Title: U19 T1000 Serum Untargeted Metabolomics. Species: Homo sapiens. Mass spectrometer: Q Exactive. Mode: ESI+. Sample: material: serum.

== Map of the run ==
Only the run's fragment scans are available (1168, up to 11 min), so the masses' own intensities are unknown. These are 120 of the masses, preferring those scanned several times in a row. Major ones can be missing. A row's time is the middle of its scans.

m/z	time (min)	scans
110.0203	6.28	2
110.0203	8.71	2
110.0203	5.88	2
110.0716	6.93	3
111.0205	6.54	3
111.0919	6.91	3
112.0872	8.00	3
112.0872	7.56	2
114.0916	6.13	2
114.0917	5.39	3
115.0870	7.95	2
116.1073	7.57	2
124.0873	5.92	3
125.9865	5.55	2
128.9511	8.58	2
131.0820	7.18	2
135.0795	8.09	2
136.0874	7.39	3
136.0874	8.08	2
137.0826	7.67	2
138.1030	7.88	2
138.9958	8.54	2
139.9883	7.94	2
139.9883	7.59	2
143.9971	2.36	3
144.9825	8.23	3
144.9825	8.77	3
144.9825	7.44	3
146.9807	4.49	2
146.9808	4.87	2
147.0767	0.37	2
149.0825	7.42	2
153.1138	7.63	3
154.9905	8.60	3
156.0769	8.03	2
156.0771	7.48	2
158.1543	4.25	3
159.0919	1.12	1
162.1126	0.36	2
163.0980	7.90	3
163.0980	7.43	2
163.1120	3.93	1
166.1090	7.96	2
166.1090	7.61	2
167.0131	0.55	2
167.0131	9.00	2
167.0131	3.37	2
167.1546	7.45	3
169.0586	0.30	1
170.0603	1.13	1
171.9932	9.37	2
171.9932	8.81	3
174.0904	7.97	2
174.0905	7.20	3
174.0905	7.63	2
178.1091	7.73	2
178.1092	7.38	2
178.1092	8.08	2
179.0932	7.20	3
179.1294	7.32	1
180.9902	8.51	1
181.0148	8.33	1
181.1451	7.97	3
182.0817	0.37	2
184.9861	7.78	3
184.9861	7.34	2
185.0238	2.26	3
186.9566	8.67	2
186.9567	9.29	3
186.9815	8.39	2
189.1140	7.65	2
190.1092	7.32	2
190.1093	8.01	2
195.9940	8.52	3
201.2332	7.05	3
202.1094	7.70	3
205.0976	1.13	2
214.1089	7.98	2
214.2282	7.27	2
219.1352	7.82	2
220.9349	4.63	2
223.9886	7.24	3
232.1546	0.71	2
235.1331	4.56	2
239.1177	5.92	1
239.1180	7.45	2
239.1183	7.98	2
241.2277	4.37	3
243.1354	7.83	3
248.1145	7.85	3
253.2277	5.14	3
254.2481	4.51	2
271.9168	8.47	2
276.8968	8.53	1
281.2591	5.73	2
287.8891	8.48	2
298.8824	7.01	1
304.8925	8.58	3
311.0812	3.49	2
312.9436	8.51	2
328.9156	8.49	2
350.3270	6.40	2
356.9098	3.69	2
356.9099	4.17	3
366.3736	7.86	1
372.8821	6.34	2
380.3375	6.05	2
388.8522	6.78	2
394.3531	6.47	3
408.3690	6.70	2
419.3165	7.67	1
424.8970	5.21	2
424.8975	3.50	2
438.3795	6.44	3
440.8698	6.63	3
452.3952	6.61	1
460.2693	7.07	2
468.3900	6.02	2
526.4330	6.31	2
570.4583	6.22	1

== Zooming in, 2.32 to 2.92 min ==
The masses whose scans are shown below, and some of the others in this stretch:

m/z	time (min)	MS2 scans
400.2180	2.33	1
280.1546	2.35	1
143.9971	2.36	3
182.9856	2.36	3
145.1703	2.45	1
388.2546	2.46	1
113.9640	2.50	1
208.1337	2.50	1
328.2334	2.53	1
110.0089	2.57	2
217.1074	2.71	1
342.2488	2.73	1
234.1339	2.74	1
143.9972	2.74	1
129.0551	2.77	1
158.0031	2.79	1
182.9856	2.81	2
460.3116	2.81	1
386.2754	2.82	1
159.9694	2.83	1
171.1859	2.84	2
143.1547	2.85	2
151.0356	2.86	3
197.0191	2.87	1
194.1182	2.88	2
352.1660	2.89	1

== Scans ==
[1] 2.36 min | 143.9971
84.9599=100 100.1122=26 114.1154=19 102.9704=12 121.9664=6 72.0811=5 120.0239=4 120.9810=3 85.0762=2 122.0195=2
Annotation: No formula scored well. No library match.

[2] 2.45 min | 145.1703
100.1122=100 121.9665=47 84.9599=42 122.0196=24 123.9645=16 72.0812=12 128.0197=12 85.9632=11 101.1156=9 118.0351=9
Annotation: C8H21N2+; most likely C8H20N2 as [M+H]+. No structure assigned. Some main peaks are unassigned, so the spectrum may be mixed.

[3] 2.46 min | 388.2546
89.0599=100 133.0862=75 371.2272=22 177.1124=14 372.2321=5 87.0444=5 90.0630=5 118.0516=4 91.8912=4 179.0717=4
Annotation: Likely Octaethylene glycol, OCCOCCOCCOCCOCCOCCOCCOCCO (C16H34O9, [M+NH4]+).
Assigned peaks:
87.0444: C4H7O2+
89.0599: C4H9O2+
133.0862: C6H13O3+
177.1124: C8H17O4+
Ranked candidates for C16H34O9 [M+NH4]+:
Octaethylene glycol, OCCOCCOCCOCCOCCOCCOCCOCCO, p=0.90
something else, p=0.10

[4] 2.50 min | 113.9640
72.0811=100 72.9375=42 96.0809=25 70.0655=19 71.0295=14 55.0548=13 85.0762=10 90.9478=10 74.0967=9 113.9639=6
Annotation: No formula scored well. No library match.

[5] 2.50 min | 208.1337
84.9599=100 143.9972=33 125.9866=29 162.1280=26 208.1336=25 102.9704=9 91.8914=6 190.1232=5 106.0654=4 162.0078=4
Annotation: Ion formula probably C12H18NO2+. The call may need more than this one scan. Some main peaks are unassigned, so the spectrum may be mixed.

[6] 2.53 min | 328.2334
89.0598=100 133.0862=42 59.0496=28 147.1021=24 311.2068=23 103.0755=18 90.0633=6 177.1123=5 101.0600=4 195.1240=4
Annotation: [M+NH4]+ of C14H30O7; best candidate, uncertain: COCCOCCOCCOCCOCCOCCOC.
Assigned peaks:
59.0496: C3H7O+
89.0598: C4H9O2+
101.0600: C5H9O2+
103.0755: C5H11O2+
133.0862: C6H13O3+
147.1021: C7H15O3+
177.1123: C8H17O4+
195.1240: C8H19O5+
311.2068: C14H31O7+ (loss of NH3)
Ranked candidates for C14H30O7 [M+NH4]+:
COCCOCCOCCOCCOCCOCCOC, p=0.60
something else, p=0.40

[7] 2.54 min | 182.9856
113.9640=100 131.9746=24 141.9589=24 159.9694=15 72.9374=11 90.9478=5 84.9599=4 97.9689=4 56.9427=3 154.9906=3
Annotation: Reads as inorganic or metal-containing ion.

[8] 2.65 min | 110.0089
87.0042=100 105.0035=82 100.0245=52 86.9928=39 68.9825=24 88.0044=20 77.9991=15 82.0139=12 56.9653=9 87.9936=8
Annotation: Reads as magnesium adduct ion (MgC3H4NO2+).

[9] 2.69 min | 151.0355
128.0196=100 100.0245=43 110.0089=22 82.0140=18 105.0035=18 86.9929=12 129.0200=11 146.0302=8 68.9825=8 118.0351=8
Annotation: Reads as magnesium adduct ion (MgC5H7N2O2+).

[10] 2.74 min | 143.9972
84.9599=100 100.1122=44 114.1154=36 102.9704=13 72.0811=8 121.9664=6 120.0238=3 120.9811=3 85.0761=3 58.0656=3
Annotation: No formula scored well. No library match.

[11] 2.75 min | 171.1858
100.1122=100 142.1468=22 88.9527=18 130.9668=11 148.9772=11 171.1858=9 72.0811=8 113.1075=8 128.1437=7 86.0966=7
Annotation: C10H23N2+; most likely C10H22N2 as [M+H]+. No structure assigned.
Assigned peaks:
72.0811: C4H10N+ (loss of C6H13N)
86.0966: C5H12N+ (loss of C5H11N)
100.1122: C6H14N+ (loss of C4H9N)
113.1075: C6H13N2+ (loss of C4H10)
128.1437: C8H18N+ (loss of C2H5N)
171.1858: precursor
Ranked candidates for C10H22N2 [M+H]+:
N,N,N',N'-tetraethylethene-1,2-diamine, CCN(C=CN(CC)CC)CC, p=0.17
something else, p=0.83

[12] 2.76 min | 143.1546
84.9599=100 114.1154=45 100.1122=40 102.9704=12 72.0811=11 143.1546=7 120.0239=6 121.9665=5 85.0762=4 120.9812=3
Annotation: C8H19N2+; most likely C8H18N2 as [M+H]+. No structure assigned. Some main peaks are unassigned, so the spectrum may be mixed.

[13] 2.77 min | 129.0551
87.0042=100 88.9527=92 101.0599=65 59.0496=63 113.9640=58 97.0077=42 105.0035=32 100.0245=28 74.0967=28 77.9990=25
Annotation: Precursor loses CO to 101.0599. Low-mass fragments fit 101.0599 C5H9O2+, 59.0496 C3H7O+. No formula scored well. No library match.

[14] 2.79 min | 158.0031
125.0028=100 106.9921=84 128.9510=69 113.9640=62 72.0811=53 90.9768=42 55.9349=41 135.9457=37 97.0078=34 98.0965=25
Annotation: Reads as inorganic or metal-containing ion. This scan alone may not settle the call.

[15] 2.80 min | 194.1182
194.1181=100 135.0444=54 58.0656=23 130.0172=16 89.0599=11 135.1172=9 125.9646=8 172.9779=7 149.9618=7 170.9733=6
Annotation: Ion formula probably C11H16NO2+.
Assigned peaks:
58.0656: C3H8N+
135.0444: C8H7O2+ (loss of C3H9N)
135.1172: C10H15+ (loss of CHNO2)
194.1181: precursor
Ranked candidates:
(3-carboxyphenyl)methyl-trimethylazanium, C[N+](C)(C)Cc1cccc(C(=O)O)c1 as [M]+, p=0.34
(4-carboxyphenyl)methyl-trimethylazanium, C[N+](C)(C)Cc1ccc(C(=O)O)cc1 as [M]+, p=0.12
1,3-Benzodioxolylbutanamine, CCC(N)Cc1ccc2c(c1)OCO2 as [M+H]+, p=0.05
something else, p=0.49

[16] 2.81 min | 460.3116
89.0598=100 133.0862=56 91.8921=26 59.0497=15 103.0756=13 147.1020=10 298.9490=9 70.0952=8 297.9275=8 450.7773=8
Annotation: Ion formula probably C20H46NO10+.
Assigned peaks:
59.0497: C3H7O+
89.0598: C4H9O2+
103.0756: C5H11O2+
133.0862: C6H13O3+
147.1020: C7H15O3+
Ranked candidates for C20H42O10 [M+NH4]+:
COCCOCCOCCOCCCOCCOCCOCCOCCOCCO (in silico), p=0.09
COCCOCCOCCOCCOCCOCCOCCOCCOCCOC, p=0.08
something else, p=0.83

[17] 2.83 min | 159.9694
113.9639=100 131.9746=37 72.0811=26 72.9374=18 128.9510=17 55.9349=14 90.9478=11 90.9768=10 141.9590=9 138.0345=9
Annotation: Reads as inorganic or metal-containing ion.

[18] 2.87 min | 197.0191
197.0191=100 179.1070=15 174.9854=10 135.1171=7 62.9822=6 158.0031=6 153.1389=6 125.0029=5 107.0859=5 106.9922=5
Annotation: No formula scored well. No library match.

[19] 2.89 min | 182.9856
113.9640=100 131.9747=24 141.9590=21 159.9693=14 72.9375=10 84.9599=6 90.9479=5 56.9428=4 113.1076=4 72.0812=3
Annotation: Reads as inorganic or metal-containing ion.

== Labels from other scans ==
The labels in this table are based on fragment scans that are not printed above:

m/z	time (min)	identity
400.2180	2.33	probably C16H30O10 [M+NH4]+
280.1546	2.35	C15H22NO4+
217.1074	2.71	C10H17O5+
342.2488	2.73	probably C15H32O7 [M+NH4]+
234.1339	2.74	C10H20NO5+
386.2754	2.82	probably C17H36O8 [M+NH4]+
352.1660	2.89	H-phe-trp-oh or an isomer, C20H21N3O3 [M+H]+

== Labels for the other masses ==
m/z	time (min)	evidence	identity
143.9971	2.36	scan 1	no label
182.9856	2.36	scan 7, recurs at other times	probably an inorganic or metal-containing ion (perhaps background, or a peak's tail)
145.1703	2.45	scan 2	probably C8H20N2 [M+H]+ (the spectrum may be mixed)
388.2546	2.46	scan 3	likely Octaethylene glycol, C16H34O9 [M+NH4]+, usually a lab contaminant
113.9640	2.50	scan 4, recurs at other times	no label (perhaps background, or a peak's tail)
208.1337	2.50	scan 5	tentatively C12H18NO2+ (the spectrum may be mixed)
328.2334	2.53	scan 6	tentatively COCCOCCOCCOCCOCCOCCOC, C14H30O7 [M+NH4]+, usually a lab contaminant
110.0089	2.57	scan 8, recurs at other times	probably a magnesium adduct ion (perhaps background, or a peak's tail)
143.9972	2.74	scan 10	no label
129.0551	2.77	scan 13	no label
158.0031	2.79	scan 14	probably an inorganic or metal-containing ion
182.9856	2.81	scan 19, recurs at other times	probably an inorganic or metal-containing ion (perhaps background, or a peak's tail)
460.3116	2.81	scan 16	tentatively C20H46NO10+
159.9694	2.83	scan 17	probably an inorganic or metal-containing ion
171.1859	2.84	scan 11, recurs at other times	probably C10H22N2 [M+H]+ (perhaps background, or a peak's tail)
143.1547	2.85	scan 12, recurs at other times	probably C8H18N2 [M+H]+ (the spectrum may be mixed) (perhaps background, or a peak's tail)
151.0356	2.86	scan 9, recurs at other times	probably a magnesium adduct ion (perhaps background, or a peak's tail)
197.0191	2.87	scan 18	no label
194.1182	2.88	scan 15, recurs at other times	tentatively C11H16NO2+ (perhaps background, or a peak's tail)